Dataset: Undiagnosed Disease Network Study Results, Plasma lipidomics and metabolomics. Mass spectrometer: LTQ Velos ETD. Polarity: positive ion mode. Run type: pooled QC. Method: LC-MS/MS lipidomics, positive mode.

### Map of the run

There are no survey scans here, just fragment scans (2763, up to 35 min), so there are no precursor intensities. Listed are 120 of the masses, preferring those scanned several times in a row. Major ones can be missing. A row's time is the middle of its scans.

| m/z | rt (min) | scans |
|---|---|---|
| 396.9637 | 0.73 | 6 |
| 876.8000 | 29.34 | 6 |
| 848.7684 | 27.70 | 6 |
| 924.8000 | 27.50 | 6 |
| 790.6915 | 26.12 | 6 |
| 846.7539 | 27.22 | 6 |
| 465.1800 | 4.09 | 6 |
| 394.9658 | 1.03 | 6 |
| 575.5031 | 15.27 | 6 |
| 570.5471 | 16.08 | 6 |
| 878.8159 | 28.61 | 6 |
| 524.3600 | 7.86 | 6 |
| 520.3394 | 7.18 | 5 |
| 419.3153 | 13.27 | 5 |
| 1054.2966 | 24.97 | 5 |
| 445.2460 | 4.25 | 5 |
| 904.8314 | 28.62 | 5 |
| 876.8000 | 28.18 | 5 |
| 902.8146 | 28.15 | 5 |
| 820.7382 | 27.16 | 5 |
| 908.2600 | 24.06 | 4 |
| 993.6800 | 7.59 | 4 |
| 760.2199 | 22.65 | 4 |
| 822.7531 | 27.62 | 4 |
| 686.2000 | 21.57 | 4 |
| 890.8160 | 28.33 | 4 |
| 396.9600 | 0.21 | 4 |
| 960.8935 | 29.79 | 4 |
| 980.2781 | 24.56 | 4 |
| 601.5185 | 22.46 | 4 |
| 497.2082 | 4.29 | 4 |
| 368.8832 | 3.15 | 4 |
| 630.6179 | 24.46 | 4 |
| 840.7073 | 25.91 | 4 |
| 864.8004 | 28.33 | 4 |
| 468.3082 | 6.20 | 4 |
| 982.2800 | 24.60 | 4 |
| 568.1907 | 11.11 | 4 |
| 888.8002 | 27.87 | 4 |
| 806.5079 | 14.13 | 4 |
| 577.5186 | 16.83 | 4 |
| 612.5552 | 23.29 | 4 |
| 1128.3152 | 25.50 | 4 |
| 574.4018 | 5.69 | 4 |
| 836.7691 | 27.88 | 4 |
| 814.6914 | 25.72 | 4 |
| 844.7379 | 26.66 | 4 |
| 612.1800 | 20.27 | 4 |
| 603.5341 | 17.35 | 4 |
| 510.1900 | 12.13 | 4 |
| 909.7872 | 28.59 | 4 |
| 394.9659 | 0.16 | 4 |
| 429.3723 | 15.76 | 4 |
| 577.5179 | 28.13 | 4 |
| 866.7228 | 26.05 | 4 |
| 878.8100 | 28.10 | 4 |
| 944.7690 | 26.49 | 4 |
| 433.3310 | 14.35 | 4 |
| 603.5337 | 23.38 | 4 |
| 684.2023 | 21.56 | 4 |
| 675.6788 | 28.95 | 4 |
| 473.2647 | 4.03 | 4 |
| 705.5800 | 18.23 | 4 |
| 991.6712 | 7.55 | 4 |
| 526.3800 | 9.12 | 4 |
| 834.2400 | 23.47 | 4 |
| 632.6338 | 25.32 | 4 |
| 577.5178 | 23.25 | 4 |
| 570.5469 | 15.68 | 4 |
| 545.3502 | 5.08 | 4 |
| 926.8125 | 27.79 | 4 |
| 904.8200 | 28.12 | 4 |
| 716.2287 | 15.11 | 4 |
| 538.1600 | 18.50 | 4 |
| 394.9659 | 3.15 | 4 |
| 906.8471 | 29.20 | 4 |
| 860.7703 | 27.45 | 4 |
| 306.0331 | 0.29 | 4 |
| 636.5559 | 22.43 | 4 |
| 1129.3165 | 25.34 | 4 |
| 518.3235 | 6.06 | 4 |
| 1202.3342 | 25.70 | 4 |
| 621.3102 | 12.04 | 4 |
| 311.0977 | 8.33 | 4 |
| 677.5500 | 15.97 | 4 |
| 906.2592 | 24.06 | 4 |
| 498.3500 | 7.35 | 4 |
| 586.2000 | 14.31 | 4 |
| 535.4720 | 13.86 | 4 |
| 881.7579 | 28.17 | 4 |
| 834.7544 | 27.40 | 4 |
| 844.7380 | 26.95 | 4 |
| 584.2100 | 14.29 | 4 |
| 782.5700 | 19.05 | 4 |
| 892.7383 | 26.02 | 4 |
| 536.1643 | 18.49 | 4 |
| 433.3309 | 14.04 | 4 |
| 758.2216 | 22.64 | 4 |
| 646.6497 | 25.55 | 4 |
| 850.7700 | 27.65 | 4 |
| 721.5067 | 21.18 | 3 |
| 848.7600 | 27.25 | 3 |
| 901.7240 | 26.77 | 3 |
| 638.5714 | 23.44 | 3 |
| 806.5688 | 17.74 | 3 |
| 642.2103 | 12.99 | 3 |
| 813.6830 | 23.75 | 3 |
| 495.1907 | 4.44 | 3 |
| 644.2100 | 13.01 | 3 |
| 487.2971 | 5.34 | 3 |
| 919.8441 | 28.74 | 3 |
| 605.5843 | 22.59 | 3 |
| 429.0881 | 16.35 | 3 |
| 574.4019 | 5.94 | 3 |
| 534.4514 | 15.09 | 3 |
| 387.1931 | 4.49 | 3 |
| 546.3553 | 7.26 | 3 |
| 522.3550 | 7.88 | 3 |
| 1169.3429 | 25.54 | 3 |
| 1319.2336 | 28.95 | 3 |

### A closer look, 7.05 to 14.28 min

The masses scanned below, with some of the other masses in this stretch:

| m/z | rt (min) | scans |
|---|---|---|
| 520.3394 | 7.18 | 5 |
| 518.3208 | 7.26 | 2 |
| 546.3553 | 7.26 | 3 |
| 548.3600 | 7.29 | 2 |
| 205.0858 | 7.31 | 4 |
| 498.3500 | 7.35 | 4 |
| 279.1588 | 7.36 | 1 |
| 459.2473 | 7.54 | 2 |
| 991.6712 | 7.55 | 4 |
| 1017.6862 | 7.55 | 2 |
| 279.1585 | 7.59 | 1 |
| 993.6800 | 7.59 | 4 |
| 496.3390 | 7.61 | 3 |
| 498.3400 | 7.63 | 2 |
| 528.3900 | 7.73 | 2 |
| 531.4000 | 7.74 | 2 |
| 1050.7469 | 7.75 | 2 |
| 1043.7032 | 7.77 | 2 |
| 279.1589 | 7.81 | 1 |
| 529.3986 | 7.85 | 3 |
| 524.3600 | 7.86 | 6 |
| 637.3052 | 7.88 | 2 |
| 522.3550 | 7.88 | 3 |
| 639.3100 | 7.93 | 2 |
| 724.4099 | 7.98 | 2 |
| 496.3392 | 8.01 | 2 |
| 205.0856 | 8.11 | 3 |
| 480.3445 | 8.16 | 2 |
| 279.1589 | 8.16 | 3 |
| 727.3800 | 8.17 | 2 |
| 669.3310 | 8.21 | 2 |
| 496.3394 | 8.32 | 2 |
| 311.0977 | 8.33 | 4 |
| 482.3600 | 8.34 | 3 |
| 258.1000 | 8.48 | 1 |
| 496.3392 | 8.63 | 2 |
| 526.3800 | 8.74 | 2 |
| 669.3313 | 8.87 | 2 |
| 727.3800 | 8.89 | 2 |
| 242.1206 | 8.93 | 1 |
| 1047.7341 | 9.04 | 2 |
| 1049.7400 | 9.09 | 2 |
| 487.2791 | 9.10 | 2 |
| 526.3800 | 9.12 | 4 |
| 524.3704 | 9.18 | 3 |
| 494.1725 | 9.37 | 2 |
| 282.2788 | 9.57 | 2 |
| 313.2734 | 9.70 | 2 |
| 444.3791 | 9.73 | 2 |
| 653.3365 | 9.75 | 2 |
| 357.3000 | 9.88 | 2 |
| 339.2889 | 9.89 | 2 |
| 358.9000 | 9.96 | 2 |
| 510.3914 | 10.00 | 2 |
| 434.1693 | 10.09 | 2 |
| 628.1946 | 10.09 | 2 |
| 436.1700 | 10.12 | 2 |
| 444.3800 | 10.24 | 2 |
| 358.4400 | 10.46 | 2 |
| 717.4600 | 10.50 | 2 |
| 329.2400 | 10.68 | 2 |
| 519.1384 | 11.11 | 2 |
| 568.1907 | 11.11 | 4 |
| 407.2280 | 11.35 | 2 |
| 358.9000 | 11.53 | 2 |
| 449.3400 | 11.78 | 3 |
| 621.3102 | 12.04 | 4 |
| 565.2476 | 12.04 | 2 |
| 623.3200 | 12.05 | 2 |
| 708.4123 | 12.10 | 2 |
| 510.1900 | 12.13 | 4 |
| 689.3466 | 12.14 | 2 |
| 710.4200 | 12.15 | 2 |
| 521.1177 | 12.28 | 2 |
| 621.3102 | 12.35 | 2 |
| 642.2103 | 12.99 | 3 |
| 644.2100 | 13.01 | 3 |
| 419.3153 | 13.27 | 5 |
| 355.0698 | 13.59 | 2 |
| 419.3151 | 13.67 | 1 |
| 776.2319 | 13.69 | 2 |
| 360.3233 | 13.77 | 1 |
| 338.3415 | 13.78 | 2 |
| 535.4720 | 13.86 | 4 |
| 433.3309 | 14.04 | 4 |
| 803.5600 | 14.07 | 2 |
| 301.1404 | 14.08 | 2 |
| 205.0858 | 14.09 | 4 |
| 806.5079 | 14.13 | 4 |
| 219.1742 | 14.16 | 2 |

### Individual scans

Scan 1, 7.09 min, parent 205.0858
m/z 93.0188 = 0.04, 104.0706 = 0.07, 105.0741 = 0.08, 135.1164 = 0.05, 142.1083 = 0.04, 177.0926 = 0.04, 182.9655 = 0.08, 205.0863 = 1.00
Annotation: Ion formula probably C12H13O3+. This scan alone may not settle the call.

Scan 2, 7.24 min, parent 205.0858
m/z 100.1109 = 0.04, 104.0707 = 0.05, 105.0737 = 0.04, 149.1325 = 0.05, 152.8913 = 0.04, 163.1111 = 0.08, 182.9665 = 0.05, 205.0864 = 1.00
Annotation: Ion formula probably C12H13O3+. This scan alone may not settle the call.

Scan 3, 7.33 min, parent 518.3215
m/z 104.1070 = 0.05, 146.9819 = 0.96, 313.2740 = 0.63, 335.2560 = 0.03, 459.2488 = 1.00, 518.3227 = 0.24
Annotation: Tentatively the lipid LPC 16:0 (C24H50NO7P, [M+Na]+). Estimated probability 0.64.
Fragment ions:
518.3227: precursor
459.2488: C21H41NaO7P+
313.2740: C19H37O3+
146.9819: C2H5NaO4P+
104.1070: C5H14NO+

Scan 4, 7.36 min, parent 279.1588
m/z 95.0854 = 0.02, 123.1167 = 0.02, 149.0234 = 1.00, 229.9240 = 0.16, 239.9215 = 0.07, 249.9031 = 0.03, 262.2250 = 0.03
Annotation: C16H23O4+; most likely C16H22O4 as [M+H]+. No structure assigned. Estimated probability 0.92. Likely class: Benzene and substituted derivatives.
Fragment ions:
149.0234: C8H5O3+

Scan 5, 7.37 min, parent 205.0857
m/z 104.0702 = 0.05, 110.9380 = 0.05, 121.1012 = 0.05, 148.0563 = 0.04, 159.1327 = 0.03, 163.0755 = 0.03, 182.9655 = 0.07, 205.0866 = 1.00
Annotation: Ion formula probably C12H13O3+. This scan alone may not settle the call.

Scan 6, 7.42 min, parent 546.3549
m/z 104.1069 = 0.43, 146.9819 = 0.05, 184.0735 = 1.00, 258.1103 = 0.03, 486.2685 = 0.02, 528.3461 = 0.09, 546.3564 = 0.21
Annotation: Likely the lipid LPC 20:3 (C28H52NO7P, [M+H]+). Estimated probability 0.72.
Fragment ions:
546.3564: precursor
528.3461: C28H51NO6P+
184.0735: C5H15NO4P+
104.1069: C5H14NO+

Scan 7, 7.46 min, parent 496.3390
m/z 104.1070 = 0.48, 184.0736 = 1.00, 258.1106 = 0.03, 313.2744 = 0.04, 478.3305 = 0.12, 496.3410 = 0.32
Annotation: Lipid: LPC 16:0 (C24H50NO7P, [M+H]+).
Fragment ions:
496.3410: precursor
478.3305: C24H49NO6P+
184.0736: C5H15NO4P+
104.1070: C5H14NO+

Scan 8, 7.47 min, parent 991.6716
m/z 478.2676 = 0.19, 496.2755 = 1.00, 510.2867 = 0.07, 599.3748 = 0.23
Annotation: Elutes with scan 7, and together they fit one molecule, C24H50NO7P, as [M+H]+ there and [2M+H]+ here. That would make the ion C48H101N2O14P2+.
Fragment ions:
510.2867: C30H40NO6+

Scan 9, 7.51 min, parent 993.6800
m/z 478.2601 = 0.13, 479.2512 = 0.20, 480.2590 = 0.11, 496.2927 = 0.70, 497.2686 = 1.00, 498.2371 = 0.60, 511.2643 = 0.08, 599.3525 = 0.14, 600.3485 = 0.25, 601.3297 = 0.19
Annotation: Ion formula probably C48H101N2O14P2+. What was isolated is the M+2 isotope of that ion. Estimated probability 0.65.

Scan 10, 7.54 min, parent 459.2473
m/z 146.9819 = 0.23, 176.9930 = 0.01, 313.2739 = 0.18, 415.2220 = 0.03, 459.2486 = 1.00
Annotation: [M+Na]+ of C21H41O7P; a weak lead is C=COP(=O)(O)OCC(O)COC(=O)CCCCCCCCCCCCCCC or something close to it. Estimated probability 0.51.
Fragment ions:
459.2486: precursor
415.2220: C19H37NaO6P+
313.2739: C19H37O3+
146.9819: C2H5NaO4P+
Possible structures for C21H41O7P [M+Na]+ (probability):
C=COP(=O)(O)OCC(O)COC(=O)CCCCCCCCCCCCCCC, p=0.25
CCCCCCCCCCCCCCCC(=O)OCC(O)COP1(=O)OCCO1 (in silico), p=0.10
not listed, p=0.65

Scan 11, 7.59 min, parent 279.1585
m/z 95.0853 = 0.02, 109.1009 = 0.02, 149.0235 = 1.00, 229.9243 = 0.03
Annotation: [M+H]+ of C16H22O4; a weak lead is Dibutyl phthalate, CCCCOC(=O)c1ccccc1C(=O)OCCCC or something close to it. Estimated probability 0.52. Likely class: Benzene and substituted derivatives.
Fragment ions:
149.0235: C8H5O3+

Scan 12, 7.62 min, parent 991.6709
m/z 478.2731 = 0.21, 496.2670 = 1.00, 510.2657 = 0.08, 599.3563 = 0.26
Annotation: Elutes with scan 7, and together they fit one molecule, C24H50NO7P, as [M+H]+ there and [2M+H]+ here. So this ion is probably C48H101N2O14P2+.
Fragment ions:
496.2670: C22H43NO9P+

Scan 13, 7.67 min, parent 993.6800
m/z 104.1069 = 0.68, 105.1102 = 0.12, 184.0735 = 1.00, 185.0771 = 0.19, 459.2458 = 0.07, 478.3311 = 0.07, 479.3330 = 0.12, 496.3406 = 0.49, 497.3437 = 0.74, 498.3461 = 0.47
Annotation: Ion formula probably C48H101N2O14P2+. What was isolated is the M+2 isotope of that ion. Estimated probability 0.59.

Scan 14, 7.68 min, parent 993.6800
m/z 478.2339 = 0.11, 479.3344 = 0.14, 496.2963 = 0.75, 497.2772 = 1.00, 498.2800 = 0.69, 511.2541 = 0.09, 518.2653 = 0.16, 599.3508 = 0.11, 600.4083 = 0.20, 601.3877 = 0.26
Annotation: Ion formula probably C48H101N2O14P2+. What was isolated is the M+2 isotope of that ion. Estimated probability 0.60.

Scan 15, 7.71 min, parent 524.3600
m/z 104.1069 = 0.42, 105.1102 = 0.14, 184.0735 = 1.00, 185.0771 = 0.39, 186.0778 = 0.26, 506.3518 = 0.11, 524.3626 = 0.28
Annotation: Ion formula probably C26H53NO7P+. What was isolated is the M+2 isotope of that ion. Estimated probability 0.75.

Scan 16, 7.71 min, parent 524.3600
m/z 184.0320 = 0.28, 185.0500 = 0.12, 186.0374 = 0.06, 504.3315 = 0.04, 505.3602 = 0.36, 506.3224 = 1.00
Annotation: Ion formula probably C26H53NO7P+. What was isolated is the M+2 isotope of that ion. Estimated probability 0.52.

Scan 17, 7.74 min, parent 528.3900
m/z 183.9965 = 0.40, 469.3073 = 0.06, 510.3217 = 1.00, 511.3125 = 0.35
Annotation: Ion formula probably C29H54NO7+. This scan alone may not settle the call. Some main peaks are unassigned, so the spectrum may be mixed.

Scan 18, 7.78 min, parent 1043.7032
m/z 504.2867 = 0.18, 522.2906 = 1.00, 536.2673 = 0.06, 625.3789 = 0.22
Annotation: The ion is C52H105N2O14P2+. This scan alone may not settle the call. Some main peaks are unassigned, so the spectrum may be mixed.

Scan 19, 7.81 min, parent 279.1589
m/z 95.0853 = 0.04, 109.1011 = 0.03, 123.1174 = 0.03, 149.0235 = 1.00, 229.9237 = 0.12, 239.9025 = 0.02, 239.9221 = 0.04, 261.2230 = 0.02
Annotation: C16H23O4+; most likely C16H22O4 as [M+H]+. No structure assigned. Estimated probability 0.92. Likely class: Benzene and substituted derivatives.
Fragment ions:
149.0235: C8H5O3+
95.0853: C7H11+

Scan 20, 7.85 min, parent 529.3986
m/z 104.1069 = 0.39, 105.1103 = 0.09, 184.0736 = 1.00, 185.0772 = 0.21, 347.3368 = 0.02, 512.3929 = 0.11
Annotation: By mass alone: 104.1069 C5H14NO+. Often a marker: 104.1069 (choline); isomers are possible. Ranked ion formulas (unconfirmed): C25H58N2O7P+ 0.10. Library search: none.

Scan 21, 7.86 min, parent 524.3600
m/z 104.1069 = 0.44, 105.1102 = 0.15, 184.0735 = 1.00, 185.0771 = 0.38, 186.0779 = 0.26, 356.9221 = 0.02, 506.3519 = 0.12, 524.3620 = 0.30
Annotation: Ion formula probably C26H53NO7P+. What was isolated is the M+2 isotope of that ion. Estimated probability 0.82.

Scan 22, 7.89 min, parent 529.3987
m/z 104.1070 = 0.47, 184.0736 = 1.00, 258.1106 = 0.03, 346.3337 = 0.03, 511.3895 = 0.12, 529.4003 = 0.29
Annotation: Losses from the precursor: H2O to 511.3895. Ranked ion formulas (unconfirmed): C32H53N2O4+ 0.88. If right, neutral C32H52N2O4, [M+H]+. If C32H53N2O4+: fragments: 511.3895 C32H51N2O3+, 104.1070 C5H14NO+. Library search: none.

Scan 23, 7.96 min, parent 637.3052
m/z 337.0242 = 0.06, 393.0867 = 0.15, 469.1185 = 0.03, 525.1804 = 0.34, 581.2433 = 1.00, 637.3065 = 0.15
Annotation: Ion formula probably C33H51O8P2+. Another ion of the same compound would help confirm this. Estimated probability 0.72.
Fragment ions:
637.3065: precursor
581.2433: C29H43O8P2+
525.1804: C25H35O8P2+
393.0867: C15H23O8P2+
337.0242: C11H15O8P2+

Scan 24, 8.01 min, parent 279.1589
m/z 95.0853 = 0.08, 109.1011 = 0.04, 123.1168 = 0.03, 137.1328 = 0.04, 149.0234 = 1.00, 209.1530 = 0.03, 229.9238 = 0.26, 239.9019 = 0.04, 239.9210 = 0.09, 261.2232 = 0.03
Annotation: C16H23O4+; most likely C16H22O4 as [M+H]+. No structure assigned. Estimated probability 0.94. Likely class: Benzene and substituted derivatives.
Fragment ions:
149.0234: C8H5O3+
109.1011: C8H13+
95.0853: C7H11+

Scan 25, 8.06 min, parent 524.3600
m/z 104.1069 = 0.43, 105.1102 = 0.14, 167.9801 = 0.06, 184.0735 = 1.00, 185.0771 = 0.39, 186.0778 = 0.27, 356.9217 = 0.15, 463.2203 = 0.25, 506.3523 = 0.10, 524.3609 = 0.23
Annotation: Ion formula probably C26H53NO7P+. What was isolated is the M+2 isotope of that ion. Estimated probability 0.81.

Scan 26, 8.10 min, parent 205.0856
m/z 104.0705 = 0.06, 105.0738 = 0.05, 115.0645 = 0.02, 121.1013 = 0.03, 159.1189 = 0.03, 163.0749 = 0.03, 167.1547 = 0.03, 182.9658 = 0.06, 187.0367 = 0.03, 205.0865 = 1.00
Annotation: Ion formula probably C12H13O3+. This scan alone may not settle the call.

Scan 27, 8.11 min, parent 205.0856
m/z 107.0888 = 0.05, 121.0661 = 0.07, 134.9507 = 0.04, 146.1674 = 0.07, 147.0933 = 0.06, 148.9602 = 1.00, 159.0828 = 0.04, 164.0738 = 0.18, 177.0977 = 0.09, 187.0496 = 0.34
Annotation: Ion formula probably C12H13O3+. This scan alone may not settle the call. Some main peaks are unassigned, so the spectrum may be mixed.

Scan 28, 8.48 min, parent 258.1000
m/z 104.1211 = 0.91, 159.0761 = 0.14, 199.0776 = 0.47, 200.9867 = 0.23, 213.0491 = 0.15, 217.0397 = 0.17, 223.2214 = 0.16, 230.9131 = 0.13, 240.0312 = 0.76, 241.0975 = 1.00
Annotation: No formula scored well. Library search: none.

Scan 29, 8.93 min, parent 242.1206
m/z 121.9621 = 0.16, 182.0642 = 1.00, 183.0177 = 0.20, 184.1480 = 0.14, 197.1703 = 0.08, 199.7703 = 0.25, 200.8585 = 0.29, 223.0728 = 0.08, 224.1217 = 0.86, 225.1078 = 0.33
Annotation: Ion formula probably C12H20NO2S+. Some main peaks are unassigned, so the spectrum may be mixed.

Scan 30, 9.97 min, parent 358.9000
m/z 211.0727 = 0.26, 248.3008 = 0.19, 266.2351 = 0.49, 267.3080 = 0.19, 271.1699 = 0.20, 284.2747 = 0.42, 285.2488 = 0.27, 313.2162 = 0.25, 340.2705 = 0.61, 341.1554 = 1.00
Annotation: Reads as inorganic or metal-containing ion. This scan alone may not settle the call. Estimated probability 0.78.

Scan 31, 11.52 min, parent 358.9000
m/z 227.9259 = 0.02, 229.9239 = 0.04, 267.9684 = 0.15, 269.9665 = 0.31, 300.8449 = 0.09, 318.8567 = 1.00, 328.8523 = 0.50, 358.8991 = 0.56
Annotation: Reads as inorganic or metal-containing ion. Estimated probability 0.80.

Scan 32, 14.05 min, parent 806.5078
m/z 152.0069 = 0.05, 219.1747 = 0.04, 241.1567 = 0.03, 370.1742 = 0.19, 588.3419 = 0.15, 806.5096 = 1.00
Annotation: [M+Na]+ of C48H69N3O6; a weak lead is CC(C)Cc1cc(Cn2c(=O)n(Cc3cc(CC(C)C)c(O)c(C(C)(C)C)c3)c(=O)n(Cc3cc(CC(C)C)c(O)c(C(C)(C)C)c3)c2=O)cc(C(C)(C)C)c1O or something close to it. Estimated probability 0.51. Likely class: Benzene and substituted derivatives.
Fragment ions:
806.5096: precursor
370.1742: C18H25N3NaO4+
241.1567: C15H22NaO+
219.1747: C15H23O+
152.0069: C3H3N3NaO3+

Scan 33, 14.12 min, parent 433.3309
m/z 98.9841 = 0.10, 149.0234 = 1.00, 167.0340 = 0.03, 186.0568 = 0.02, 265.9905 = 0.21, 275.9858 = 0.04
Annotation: C27H45O4+; most likely C27H44O4 as [M+H]+. No structure assigned. Estimated probability 0.77. Likely class: Benzene and substituted derivatives.
Fragment ions:
149.0234: C8H5O3+
Possible structures for C27H44O4 [M+H]+ (probability):
2-O-decyl 1-O-nonyl benzene-1,2-dicarboxylate, CCCCCCCCCCOC(=O)c1ccccc1C(=O)OCCCCCCCCC, p=0.10
not listed, p=0.90

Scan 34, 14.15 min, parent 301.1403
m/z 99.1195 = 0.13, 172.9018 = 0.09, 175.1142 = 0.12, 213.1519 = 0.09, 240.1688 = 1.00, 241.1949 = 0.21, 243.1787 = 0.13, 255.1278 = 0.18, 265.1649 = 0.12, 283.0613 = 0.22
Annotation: Ion formula probably C16H22NaO4+. This scan alone may not settle the call. Some main peaks are unassigned, so the spectrum may be mixed.

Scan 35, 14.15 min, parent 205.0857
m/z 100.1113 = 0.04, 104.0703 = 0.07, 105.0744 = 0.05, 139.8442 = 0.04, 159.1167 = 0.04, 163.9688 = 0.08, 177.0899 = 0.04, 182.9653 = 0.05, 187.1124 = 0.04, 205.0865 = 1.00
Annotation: The ion is C12H13O3+. This scan alone may not settle the call.

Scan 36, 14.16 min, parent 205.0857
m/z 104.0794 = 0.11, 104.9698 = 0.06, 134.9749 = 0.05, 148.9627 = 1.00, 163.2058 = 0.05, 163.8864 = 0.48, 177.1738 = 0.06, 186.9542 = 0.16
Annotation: Ion formula probably C12H13O3+. This scan alone may not settle the call. Some main peaks are unassigned, so the spectrum may be mixed.

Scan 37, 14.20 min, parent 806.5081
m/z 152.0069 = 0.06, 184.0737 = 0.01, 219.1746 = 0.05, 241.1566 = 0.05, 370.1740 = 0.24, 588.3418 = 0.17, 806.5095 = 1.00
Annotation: [M+Na]+ of C48H69N3O6; a weak lead is CC(C)Cc1cc(Cn2c(=O)n(Cc3cc(CC(C)C)c(O)c(C(C)(C)C)c3)c(=O)n(Cc3cc(CC(C)C)c(O)c(C(C)(C)C)c3)c2=O)cc(C(C)(C)C)c1O or something close to it. Estimated probability 0.51. Likely class: Benzene and substituted derivatives.
Fragment ions:
806.5095: precursor
370.1740: C18H25N3NaO4+
241.1566: C15H22NaO+
219.1746: C15H23O+
152.0069: C3H3N3NaO3+

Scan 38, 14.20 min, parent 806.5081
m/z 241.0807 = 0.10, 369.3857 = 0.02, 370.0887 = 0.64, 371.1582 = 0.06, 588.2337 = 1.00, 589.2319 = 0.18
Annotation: Ion formula probably C48H69N3NaO6+. This scan alone may not settle the call. Some main peaks are unassigned, so the spectrum may be mixed.

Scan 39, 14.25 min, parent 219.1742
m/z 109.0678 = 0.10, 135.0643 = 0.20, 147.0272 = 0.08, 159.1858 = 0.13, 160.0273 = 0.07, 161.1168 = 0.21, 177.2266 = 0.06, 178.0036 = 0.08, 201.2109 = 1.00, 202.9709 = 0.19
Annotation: Ion formula probably C15H23O+. This scan alone may not settle the call. Some main peaks are unassigned, so the spectrum may be mixed.

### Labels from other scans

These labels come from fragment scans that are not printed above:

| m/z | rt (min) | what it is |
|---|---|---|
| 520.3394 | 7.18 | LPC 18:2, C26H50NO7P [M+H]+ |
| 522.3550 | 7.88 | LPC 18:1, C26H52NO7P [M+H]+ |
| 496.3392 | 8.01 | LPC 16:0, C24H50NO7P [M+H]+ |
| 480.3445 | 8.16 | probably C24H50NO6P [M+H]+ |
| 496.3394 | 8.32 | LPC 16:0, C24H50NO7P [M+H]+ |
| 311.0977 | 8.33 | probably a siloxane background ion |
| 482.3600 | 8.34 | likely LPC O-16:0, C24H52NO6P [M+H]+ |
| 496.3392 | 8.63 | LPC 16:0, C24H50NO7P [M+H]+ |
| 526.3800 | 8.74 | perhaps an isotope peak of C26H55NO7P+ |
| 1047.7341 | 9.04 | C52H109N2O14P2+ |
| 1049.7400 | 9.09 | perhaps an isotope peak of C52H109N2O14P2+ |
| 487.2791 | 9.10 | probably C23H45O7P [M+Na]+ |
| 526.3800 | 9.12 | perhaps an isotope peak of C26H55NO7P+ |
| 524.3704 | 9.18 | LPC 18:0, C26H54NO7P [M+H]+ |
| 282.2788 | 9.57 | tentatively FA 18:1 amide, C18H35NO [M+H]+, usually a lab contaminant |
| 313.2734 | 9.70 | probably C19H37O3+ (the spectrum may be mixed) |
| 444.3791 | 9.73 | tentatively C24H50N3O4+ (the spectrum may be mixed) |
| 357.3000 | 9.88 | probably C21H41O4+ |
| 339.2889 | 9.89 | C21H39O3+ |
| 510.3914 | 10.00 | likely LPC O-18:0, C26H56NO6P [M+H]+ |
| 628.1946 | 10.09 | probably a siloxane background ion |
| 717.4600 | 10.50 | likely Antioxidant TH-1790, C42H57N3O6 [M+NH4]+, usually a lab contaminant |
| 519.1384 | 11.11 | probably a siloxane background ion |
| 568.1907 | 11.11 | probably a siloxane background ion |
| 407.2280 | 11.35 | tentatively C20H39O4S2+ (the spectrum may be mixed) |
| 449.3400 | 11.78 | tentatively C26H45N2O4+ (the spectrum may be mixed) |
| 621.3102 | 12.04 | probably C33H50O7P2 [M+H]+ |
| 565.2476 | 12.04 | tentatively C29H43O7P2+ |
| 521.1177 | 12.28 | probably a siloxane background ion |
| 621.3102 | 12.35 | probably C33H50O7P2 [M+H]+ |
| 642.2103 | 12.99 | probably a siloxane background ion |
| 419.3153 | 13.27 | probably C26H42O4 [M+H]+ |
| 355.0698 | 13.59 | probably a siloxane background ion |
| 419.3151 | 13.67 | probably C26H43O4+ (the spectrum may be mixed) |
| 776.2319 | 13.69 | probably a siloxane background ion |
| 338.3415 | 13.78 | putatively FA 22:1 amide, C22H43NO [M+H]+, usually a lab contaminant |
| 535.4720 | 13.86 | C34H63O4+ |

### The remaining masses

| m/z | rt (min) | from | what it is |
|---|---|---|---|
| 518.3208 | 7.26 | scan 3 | tentatively LPC 16:0, C24H50NO7P [M+Na]+ |
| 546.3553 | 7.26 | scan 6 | likely LPC 20:3, C28H52NO7P [M+H]+ |
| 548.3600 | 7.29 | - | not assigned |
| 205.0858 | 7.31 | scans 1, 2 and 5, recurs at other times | tentatively C12H13O3+ (perhaps background, or a peak's tail) |
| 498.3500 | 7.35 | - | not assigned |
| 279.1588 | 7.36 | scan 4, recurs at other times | probably C16H22O4 [M+H]+ (perhaps background, or a peak's tail) |
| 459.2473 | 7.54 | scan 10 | tentatively C=COP(=O)(O)OCC(O)COC(=O)CCCCCCCCCCCCCCC or an isomer, C21H41O7P [M+Na]+ |
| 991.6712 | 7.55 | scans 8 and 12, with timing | probably [2M+H]+ of the molecule that gives 496.3390 (LPC 16:0) |
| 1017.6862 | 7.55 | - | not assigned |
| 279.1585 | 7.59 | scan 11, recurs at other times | tentatively Dibutyl phthalate or an isomer, C16H22O4 [M+H]+, usually a lab contaminant (perhaps background, or a peak's tail) |
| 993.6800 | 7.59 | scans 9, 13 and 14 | perhaps an isotope peak of C48H101N2O14P2+ |
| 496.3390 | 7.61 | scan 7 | LPC 16:0, C24H50NO7P [M+H]+ |
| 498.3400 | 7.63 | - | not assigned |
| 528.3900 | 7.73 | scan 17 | tentatively C29H54NO7+ (the spectrum may be mixed) |
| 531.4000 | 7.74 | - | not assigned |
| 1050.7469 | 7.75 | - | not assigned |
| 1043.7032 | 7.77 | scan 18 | probably C52H105N2O14P2+ (the spectrum may be mixed) |
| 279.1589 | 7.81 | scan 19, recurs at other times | probably C16H22O4 [M+H]+ (perhaps background, or a peak's tail) |
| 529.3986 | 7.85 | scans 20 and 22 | not assigned |
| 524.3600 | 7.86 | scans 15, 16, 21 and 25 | perhaps an isotope peak of C26H53NO7P+ |
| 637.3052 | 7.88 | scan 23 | tentatively C33H51O8P2+ |
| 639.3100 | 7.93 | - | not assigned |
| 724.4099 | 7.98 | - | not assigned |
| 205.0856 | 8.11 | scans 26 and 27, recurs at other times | tentatively C12H13O3+ (perhaps background, or a peak's tail) |
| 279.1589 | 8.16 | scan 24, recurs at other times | probably C16H22O4 [M+H]+ (perhaps background, or a peak's tail) |
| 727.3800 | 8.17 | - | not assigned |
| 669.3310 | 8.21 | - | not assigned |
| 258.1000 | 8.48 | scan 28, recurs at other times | not assigned (perhaps background, or a peak's tail) |
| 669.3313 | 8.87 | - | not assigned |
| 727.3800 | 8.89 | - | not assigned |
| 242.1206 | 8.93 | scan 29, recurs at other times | tentatively C12H20NO2S+ (the spectrum may be mixed) (perhaps background, or a peak's tail) |
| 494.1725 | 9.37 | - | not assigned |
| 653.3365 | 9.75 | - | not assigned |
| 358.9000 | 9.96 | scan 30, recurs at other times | probably an inorganic or metal-containing ion (perhaps background, or a peak's tail) |
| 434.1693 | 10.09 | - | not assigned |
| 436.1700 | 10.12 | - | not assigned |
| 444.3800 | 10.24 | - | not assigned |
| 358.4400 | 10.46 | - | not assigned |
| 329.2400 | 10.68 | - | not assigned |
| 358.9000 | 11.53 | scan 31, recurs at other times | probably an inorganic or metal-containing ion (perhaps background, or a peak's tail) |
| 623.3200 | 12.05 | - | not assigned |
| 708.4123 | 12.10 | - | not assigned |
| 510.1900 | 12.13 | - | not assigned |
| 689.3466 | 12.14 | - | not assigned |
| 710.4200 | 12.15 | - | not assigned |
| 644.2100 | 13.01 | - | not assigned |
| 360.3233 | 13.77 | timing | probably [M+Na]+ of the molecule that gives 338.3415 (putatively FA 22:1 amide), usually a lab contaminant |
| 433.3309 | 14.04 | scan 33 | probably C27H44O4 [M+H]+ |
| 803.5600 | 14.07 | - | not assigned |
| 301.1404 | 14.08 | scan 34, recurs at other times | tentatively C16H22NaO4+ (the spectrum may be mixed) (perhaps background, or a peak's tail) |
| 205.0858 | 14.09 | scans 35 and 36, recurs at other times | probably C12H13O3+ (perhaps background, or a peak's tail) |
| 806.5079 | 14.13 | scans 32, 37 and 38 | tentatively CC(C)Cc1cc(Cn2c(=O)n(Cc3cc(CC(C)C)c(O)c(C(C)(C)C)c3)c(=O)n(Cc3cc(CC(C)C)c(O)c(C(C)(C)C)c3)c2=O)cc(C(C)(C)C)c1O or an isomer, C48H69N3O6 [M+Na]+, usually a lab contaminant |
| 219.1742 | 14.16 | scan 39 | tentatively C15H23O+ (the spectrum may be mixed) |

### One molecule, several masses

- At 7.61 min, 2 masses probably come from one molecule, LPC 16:0 (C24H50NO7P): 496.3390 [M+H]+ and 991.6712 [2M+H]+.
- At 13.78 min, 2 masses probably come from one molecule, putatively FA 22:1 amide (C22H43NO), usually a lab contaminant: 338.3415 [M+H]+ and 360.3233 [M+Na]+.